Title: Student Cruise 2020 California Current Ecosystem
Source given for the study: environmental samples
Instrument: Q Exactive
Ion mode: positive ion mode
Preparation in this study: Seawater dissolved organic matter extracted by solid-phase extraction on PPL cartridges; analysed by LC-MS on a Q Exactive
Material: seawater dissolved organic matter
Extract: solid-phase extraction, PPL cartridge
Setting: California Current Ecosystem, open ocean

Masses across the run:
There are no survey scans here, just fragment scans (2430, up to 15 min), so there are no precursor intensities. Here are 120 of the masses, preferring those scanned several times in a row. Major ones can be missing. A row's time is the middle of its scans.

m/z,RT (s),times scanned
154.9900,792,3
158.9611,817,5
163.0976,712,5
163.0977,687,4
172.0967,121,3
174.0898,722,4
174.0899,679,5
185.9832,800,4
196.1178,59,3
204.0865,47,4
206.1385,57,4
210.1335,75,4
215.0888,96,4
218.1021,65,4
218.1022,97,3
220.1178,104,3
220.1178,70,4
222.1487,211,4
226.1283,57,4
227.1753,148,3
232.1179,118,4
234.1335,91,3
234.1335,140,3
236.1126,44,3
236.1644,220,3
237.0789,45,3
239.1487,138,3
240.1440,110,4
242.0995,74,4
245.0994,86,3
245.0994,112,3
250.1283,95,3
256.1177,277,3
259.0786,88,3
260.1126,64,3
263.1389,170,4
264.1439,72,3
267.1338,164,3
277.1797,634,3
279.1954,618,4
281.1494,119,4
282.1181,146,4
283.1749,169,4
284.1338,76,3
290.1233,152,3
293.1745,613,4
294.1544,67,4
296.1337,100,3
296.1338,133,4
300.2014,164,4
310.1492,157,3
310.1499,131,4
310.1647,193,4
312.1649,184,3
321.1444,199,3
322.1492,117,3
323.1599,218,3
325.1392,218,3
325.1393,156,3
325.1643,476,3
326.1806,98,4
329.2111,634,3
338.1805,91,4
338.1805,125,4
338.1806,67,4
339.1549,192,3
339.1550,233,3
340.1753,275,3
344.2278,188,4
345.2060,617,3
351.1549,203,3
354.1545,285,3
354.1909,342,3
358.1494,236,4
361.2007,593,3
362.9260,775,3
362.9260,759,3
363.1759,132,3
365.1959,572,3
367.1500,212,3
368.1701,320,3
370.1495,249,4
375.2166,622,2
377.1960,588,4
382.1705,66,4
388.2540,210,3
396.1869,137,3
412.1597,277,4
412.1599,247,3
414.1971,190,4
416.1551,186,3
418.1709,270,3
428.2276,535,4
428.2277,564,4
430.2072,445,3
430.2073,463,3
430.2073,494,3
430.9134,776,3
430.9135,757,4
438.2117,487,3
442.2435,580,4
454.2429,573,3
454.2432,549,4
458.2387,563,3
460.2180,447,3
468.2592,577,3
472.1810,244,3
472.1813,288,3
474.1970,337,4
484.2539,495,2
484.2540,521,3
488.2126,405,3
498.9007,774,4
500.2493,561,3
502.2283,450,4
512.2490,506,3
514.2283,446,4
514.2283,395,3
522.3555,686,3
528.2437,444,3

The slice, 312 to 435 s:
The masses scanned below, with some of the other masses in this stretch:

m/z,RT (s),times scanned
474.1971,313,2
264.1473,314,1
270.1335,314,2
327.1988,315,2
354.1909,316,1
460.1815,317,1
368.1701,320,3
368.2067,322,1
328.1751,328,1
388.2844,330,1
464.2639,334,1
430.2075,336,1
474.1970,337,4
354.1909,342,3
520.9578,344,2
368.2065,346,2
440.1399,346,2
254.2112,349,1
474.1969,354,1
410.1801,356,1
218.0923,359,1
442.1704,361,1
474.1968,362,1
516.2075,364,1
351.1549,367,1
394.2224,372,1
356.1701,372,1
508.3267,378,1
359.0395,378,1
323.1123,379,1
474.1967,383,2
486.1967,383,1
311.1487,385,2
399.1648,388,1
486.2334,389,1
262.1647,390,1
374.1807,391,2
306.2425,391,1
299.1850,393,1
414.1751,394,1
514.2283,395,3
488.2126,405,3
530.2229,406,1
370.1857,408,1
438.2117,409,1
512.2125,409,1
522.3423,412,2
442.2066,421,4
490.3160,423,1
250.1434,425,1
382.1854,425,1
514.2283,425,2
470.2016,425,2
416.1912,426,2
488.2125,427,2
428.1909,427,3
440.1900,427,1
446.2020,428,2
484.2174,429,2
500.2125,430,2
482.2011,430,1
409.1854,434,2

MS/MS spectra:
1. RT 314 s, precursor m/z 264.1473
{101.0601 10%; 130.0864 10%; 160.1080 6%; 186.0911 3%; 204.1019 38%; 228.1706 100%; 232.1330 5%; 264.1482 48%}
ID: Losses from the precursor: HCl to 228.1706. By mass alone: 160.1080 C6H14N3O2+, 130.0864 C6H12NO2+, 101.0601 C5H9O2+. No formula scored well. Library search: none.

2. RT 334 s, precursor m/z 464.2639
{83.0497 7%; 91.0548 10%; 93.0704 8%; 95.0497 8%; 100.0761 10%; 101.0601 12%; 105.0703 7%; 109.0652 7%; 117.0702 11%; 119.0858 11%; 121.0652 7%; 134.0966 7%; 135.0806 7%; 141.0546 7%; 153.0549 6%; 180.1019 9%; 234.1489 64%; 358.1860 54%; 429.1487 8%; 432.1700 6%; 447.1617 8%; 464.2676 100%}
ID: Composition C25H38NO7+; not identified further. This scan alone may not settle the call.
Assigned peaks:
m/z 464.2676 precursor
m/z 358.1860 C17H28NO7+
m/z 234.1489 C14H20NO2+
m/z 180.1019 C10H14NO2+
m/z 153.0549 C8H9O3+
m/z 141.0546 C7H9O3+
m/z 135.0806 C9H11O+
m/z 134.0966 C9H12N+
m/z 121.0652 C8H9O+
m/z 119.0858 C9H11+
m/z 117.0702 C9H9+
m/z 109.0652 C7H9O+
m/z 105.0703 C8H9+
m/z 101.0601 C5H9O2+
m/z 100.0761 C5H10NO+
m/z 95.0497 C6H7O+
m/z 93.0704 C7H9+
m/z 91.0548 C7H7+
m/z 83.0497 C5H7O+

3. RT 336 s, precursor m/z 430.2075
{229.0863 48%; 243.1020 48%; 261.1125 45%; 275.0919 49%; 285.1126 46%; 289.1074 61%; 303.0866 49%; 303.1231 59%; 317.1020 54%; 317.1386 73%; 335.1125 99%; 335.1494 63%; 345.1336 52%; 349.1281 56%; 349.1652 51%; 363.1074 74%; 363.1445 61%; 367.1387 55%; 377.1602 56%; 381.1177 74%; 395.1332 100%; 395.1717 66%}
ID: Ion C20H32NO9+, likely [M+NH4]+ of C20H28O9; structure open.
Assigned peaks:
m/z 395.1717 C20H27O8+ (loss of H2O + NH3)
m/z 377.1602 C20H25O7+ (loss of 2 H2O + NH3)
m/z 367.1387 C18H23O8+
m/z 363.1445 C19H23O7+
m/z 349.1652 C19H25O6+
m/z 349.1281 C18H21O7+
m/z 345.1336 C19H21O6+
m/z 335.1494 C18H23O6+
m/z 335.1125 C17H19O7+
m/z 317.1386 C18H21O5+
m/z 317.1020 C17H17O6+
m/z 303.1231 C17H19O5+
m/z 285.1126 C17H17O4+
m/z 229.0863 C14H13O3+

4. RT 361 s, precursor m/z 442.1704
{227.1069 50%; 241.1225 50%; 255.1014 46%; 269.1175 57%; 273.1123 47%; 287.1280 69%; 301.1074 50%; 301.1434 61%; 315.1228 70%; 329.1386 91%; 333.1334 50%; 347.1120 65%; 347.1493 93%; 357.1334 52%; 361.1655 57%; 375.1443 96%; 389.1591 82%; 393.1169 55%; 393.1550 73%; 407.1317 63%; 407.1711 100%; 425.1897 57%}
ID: Ion C20H28NO10+, likely [M+NH4]+ of C20H24O10; structure open.
Assigned peaks:
m/z 347.1493 C19H23O6+ (loss of CH5NO4)
m/z 333.1334 C18H21O6+
m/z 329.1386 C19H21O5+
m/z 315.1228 C18H19O5+
m/z 301.1434 C18H21O4+
m/z 301.1074 C17H17O5+
m/z 287.1280 C17H19O4+
m/z 273.1123 C16H17O4+
m/z 269.1175 C17H17O3+
m/z 241.1225 C16H17O2+
m/z 227.1069 C15H15O2+

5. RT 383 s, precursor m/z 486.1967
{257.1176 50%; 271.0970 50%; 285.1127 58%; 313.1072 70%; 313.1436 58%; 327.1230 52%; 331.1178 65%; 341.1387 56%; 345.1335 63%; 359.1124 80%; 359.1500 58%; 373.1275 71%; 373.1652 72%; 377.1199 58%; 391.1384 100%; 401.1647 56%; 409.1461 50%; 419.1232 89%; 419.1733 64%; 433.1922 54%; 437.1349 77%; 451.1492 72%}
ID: Tentative composition C22H32NO11+.
Assigned peaks:
m/z 391.1384 C20H23O8+
m/z 373.1652 C21H25O6+
m/z 359.1500 C20H23O6+
m/z 359.1124 C19H19O7+
m/z 345.1335 C19H21O6+
m/z 341.1387 C20H21O5+
m/z 327.1230 C19H19O5+
m/z 313.1436 C19H21O4+
m/z 257.1176 C16H17O3+

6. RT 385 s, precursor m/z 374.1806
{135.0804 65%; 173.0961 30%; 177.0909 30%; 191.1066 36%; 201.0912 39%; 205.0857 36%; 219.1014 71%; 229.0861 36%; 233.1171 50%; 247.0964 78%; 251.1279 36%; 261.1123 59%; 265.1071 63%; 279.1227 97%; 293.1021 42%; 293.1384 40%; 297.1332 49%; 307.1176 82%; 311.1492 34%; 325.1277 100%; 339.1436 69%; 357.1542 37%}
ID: Composition C17H28NO8+; not identified further.
Assigned peaks:
m/z 357.1542 C17H25O8+ (loss of NH3)
m/z 339.1436 C17H23O7+ (loss of H2O + NH3)
m/z 311.1492 C16H23O6+ (loss of CH5NO2)
m/z 307.1176 C16H19O6+
m/z 297.1332 C15H21O6+ (loss of C2H7NO2)
m/z 293.1384 C16H21O5+
m/z 293.1021 C15H17O6+
m/z 279.1227 C15H19O5+
m/z 265.1071 C14H17O5+
m/z 261.1123 C15H17O4+
m/z 251.1279 C14H19O4+
m/z 247.0964 C14H15O4+
m/z 233.1171 C14H17O3+
m/z 229.0861 C14H13O3+
m/z 205.0857 C12H13O3+
m/z 201.0912 C13H13O2+
m/z 191.1066 C12H15O2+
m/z 177.0909 C11H13O2+
m/z 173.0961 C12H13O+
m/z 135.0804 C9H11O+

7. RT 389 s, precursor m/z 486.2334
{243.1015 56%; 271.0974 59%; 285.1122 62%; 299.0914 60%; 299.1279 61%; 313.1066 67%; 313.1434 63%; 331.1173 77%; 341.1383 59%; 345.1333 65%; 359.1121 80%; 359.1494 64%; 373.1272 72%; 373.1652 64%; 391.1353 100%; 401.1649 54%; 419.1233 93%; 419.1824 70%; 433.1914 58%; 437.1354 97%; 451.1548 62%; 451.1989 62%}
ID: Reads as calcium adduct ion (CaC18H39N4O7Na+).

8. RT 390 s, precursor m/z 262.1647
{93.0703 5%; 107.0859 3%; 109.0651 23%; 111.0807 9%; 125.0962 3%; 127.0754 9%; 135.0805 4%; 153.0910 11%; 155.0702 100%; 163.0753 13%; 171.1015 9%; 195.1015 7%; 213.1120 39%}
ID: Ion C12H24NO5+, likely [M+NH4]+ of C12H20O5; structure open. Some main peaks are unassigned, so the spectrum may be mixed.

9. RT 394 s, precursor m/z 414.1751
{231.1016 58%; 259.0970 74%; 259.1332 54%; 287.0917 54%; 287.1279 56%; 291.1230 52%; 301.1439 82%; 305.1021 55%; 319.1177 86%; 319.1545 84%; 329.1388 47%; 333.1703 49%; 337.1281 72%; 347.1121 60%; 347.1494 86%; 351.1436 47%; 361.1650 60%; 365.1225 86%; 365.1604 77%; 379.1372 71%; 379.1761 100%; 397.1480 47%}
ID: Ion C19H28NO9+, likely [M+NH4]+ of C19H24O9; structure open.
Assigned peaks:
m/z 351.1436 C18H23O7+ (loss of CH5NO2)
m/z 337.1281 C17H21O7+ (loss of C2H7NO2)
m/z 319.1545 C18H23O5+ (loss of CH5NO4)
m/z 319.1177 C17H19O6+
m/z 305.1021 C16H17O6+
m/z 301.1439 C18H21O4+
m/z 291.1230 C16H19O5+
m/z 287.1279 C17H19O4+
m/z 287.0917 C16H15O5+
m/z 259.1332 C16H19O3+
m/z 231.1016 C14H15O3+

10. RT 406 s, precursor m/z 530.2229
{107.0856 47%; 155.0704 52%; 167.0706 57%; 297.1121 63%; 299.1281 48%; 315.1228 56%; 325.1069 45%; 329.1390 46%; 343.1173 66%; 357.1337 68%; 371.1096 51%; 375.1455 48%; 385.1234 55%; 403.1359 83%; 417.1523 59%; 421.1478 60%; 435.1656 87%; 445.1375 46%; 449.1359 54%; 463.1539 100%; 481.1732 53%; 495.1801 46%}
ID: Tentative composition C24H36NO12+.

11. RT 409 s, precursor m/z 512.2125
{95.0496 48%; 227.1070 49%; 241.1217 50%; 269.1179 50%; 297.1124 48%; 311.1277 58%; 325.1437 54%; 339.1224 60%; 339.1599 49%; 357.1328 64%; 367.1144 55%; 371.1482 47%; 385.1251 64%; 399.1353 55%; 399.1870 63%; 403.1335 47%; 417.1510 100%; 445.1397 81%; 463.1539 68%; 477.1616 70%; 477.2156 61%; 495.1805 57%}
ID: Tentative composition C24H34NO11+.

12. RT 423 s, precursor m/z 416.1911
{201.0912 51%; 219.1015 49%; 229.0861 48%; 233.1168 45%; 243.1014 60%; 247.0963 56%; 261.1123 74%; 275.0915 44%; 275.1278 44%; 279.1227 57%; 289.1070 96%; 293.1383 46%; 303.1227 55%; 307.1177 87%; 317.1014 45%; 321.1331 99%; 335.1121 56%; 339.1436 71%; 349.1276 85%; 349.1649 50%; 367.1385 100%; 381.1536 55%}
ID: Ion C19H30NO9+, likely [M+NH4]+ of C19H26O9; structure open.
Assigned peaks:
m/z 367.1385 C18H23O8+
m/z 339.1436 C17H23O7+ (loss of C2H7NO2)
m/z 321.1331 C17H21O6+
m/z 307.1177 C16H19O6+
m/z 303.1227 C17H19O5+
m/z 293.1383 C16H21O5+
m/z 289.1070 C16H17O5+
m/z 279.1227 C15H19O5+
m/z 275.1278 C16H19O4+
m/z 219.1015 C13H15O3+
m/z 201.0912 C13H13O2+

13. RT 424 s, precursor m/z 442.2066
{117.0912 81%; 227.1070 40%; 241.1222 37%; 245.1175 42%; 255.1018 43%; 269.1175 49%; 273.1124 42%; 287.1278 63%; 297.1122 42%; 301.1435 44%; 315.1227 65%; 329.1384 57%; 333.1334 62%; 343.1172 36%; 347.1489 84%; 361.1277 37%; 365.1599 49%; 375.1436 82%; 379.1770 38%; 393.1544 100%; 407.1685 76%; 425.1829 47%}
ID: Ion C21H32NO9+, likely [M+NH4]+ of C21H28O9; structure open.
Assigned peaks:
m/z 425.1829 C21H29O9+ (loss of NH3)
m/z 393.1544 C20H25O8+
m/z 379.1770 C20H27O7+ (loss of CH5NO2)
m/z 375.1436 C20H23O7+
m/z 365.1599 C19H25O7+ (loss of C2H7NO2)
m/z 347.1489 C19H23O6+
m/z 333.1334 C18H21O6+
m/z 329.1384 C19H21O5+
m/z 315.1227 C18H19O5+
m/z 301.1435 C18H21O4+
m/z 297.1122 C18H17O4+
m/z 245.1175 C15H17O3+
m/z 241.1222 C16H17O2+
m/z 227.1070 C15H15O2+
m/z 117.0912 C6H13O2+

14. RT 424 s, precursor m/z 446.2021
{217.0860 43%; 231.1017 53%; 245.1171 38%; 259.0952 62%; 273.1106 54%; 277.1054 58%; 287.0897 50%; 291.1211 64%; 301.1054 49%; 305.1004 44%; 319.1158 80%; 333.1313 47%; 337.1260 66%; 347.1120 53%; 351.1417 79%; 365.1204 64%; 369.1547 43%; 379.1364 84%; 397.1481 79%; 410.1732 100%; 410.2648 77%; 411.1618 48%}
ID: Composition C20H32NO10+; not identified further. Another ion of the same compound would help confirm this.

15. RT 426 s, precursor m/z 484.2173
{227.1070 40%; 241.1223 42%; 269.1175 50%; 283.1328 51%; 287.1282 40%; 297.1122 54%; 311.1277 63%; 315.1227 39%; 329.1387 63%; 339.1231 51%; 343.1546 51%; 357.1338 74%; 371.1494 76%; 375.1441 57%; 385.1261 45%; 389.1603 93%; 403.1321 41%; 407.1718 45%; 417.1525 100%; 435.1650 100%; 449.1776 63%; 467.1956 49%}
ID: Ion C23H34NO10+, likely [M+NH4]+ of C23H30O10; structure open.
Assigned peaks:
m/z 435.1650 C22H27O9+
m/z 407.1718 C21H27O8+ (loss of C2H7NO2)
m/z 389.1603 C21H25O7+
m/z 375.1441 C20H23O7+
m/z 371.1494 C21H23O6+
m/z 357.1338 C20H21O6+
m/z 343.1546 C20H23O5+
m/z 339.1231 C20H19O5+
m/z 287.1282 C17H19O4+
m/z 241.1223 C16H17O2+
m/z 227.1070 C15H15O2+

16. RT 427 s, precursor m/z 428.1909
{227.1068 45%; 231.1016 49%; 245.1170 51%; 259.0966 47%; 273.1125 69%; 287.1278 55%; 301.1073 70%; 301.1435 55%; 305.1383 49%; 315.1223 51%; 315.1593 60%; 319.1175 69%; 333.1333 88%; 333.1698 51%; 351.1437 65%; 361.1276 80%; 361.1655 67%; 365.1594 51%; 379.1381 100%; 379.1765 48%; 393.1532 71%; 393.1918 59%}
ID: Ion C20H30NO9+, likely [M+NH4]+ of C20H26O9; structure open.
Assigned peaks:
m/z 365.1594 C19H25O7+ (loss of CH5NO2)
m/z 351.1437 C18H23O7+ (loss of C2H7NO2)
m/z 333.1698 C19H25O5+ (loss of CH5NO4)
m/z 333.1333 C18H21O6+
m/z 319.1175 C17H19O6+
m/z 315.1593 C19H23O4+
m/z 305.1383 C17H21O5+
m/z 301.1435 C18H21O4+
m/z 301.1073 C17H17O5+
m/z 287.1278 C17H19O4+
m/z 245.1170 C15H17O3+
m/z 231.1016 C14H15O3+
m/z 227.1068 C15H15O2+

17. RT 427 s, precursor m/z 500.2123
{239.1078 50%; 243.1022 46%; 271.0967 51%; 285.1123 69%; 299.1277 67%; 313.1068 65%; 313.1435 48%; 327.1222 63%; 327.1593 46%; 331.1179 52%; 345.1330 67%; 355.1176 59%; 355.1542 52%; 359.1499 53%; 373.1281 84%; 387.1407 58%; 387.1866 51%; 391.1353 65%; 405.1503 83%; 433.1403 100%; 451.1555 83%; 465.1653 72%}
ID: Composition C23H34NO11+; not identified further.

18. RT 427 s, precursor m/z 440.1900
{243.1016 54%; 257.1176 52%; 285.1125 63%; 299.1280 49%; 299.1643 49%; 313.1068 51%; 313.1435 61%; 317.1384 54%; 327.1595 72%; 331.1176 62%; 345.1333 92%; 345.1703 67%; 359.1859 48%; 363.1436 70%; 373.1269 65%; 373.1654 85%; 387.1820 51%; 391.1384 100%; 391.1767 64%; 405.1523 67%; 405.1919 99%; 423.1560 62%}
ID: Composition C21H30NO9+; not identified further.
Assigned peaks:
m/z 391.1384 C20H23O8+
m/z 363.1436 C19H23O7+ (loss of C2H7NO2)
m/z 345.1703 C20H25O5+ (loss of CH5NO4)
m/z 345.1333 C19H21O6+
m/z 331.1176 C18H19O6+
m/z 327.1595 C20H23O4+
m/z 317.1384 C18H21O5+
m/z 313.1435 C19H21O4+
m/z 313.1068 C18H17O5+
m/z 299.1643 C19H23O3+
m/z 299.1280 C18H19O4+
m/z 257.1176 C16H17O3+
m/z 243.1016 C15H15O3+

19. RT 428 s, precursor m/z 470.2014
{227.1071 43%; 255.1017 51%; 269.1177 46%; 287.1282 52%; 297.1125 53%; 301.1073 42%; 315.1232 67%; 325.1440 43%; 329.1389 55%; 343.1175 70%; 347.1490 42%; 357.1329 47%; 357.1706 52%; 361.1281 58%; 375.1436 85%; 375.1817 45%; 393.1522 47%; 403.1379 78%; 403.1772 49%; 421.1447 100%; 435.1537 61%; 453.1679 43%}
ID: Ion C22H32NO10+, likely [M+NH4]+ of C22H28O10; structure open.
Assigned peaks:
m/z 375.1817 C21H27O6+ (loss of CH5NO4)
m/z 375.1436 C20H23O7+
m/z 361.1281 C19H21O7+
m/z 357.1706 C21H25O5+
m/z 357.1329 C20H21O6+
m/z 347.1490 C19H23O6+
m/z 343.1175 C19H19O6+
m/z 329.1389 C19H21O5+
m/z 325.1440 C20H21O4+
m/z 287.1282 C17H19O4+
m/z 255.1017 C16H15O3+
m/z 227.1071 C15H15O2+

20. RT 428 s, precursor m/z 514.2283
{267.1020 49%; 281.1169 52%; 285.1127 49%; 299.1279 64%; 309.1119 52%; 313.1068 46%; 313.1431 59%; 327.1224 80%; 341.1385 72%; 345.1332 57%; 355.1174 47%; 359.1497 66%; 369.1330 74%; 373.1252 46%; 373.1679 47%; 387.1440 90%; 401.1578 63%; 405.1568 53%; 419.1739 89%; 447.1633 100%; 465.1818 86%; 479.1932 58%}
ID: Tentative composition C24H36NO11+.

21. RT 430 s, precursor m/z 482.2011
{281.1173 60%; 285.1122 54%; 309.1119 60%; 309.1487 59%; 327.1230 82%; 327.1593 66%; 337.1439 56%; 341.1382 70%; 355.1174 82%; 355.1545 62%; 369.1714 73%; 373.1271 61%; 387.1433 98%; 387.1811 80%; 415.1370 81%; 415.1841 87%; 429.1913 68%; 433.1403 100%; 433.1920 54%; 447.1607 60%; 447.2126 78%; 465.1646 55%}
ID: Composition C23H32NO10+; not identified further.
Assigned peaks:
m/z 415.1841 C19H29NO9+•
m/z 387.1811 C22H27O6+ (loss of CH5NO4)
m/z 369.1714 C22H25O5+
m/z 355.1545 C21H23O5+
m/z 355.1174 C20H19O6+
m/z 341.1382 C20H21O5+
m/z 337.1439 C21H21O4+
m/z 327.1593 C20H23O4+
m/z 309.1487 C20H21O3+
m/z 285.1122 C17H17O4+

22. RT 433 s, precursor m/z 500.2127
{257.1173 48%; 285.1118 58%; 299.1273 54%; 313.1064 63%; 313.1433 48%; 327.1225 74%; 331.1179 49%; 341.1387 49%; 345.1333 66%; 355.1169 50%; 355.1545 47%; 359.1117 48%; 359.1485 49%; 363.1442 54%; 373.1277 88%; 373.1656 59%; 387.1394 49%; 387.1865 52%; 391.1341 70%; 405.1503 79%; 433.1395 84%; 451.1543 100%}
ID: Composition C23H34NO11+; not identified further. This scan alone may not settle the call.

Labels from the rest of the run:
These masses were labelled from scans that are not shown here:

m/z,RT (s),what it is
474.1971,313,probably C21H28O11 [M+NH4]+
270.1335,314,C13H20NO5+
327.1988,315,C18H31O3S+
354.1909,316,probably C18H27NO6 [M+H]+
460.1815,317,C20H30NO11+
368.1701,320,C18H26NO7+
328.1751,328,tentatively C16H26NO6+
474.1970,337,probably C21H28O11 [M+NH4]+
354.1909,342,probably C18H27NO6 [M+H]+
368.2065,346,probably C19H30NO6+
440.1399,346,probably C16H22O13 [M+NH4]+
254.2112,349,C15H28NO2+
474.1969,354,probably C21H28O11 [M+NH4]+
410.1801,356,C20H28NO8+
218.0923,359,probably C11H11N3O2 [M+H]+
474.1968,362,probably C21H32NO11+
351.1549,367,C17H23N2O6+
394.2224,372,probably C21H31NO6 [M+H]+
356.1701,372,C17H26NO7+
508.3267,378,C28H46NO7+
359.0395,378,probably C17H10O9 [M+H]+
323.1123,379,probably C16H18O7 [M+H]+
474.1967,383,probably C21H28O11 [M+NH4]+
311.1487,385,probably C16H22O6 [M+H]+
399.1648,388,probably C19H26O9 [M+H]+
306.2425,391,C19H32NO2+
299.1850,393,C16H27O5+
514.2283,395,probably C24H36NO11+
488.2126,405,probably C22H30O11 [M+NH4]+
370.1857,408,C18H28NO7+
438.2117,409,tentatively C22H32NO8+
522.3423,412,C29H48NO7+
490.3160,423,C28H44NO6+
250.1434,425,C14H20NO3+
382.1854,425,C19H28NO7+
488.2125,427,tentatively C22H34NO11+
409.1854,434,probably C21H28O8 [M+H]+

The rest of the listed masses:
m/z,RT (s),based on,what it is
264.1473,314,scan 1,unknown
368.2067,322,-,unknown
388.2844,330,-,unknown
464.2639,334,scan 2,probably C25H38NO7+
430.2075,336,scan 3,probably C20H28O9 [M+NH4]+
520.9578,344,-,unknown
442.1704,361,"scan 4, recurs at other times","probably C20H24O10 [M+NH4]+ (perhaps background, or a peak's tail)"
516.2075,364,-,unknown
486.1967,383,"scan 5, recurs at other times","tentatively C22H32NO11+ (perhaps background, or a peak's tail)"
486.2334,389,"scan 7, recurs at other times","probably a calcium adduct ion (perhaps background, or a peak's tail)"
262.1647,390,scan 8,probably C12H20O5 [M+NH4]+ (the spectrum may be mixed)
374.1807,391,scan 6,C17H28NO8+
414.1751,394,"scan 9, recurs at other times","probably C19H24O9 [M+NH4]+ (perhaps background, or a peak's tail)"
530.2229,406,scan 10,tentatively C24H36NO12+
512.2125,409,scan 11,tentatively C24H34NO11+
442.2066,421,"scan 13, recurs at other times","probably C21H28O9 [M+NH4]+ (perhaps background, or a peak's tail)"
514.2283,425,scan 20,tentatively C24H36NO11+
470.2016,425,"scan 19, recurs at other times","probably C22H28O10 [M+NH4]+ (perhaps background, or a peak's tail)"
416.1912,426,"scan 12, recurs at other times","probably C19H26O9 [M+NH4]+ (perhaps background, or a peak's tail)"
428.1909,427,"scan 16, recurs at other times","probably C20H26O9 [M+NH4]+ (perhaps background, or a peak's tail)"
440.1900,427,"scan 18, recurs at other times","C21H30NO9+ (perhaps background, or a peak's tail)"
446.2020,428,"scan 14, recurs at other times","probably C20H32NO10+ (perhaps background, or a peak's tail)"
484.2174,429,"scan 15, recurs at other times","probably C23H30O10 [M+NH4]+ (perhaps background, or a peak's tail)"
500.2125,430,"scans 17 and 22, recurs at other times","probably C23H34NO11+ (perhaps background, or a peak's tail)"
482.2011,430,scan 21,C23H32NO10+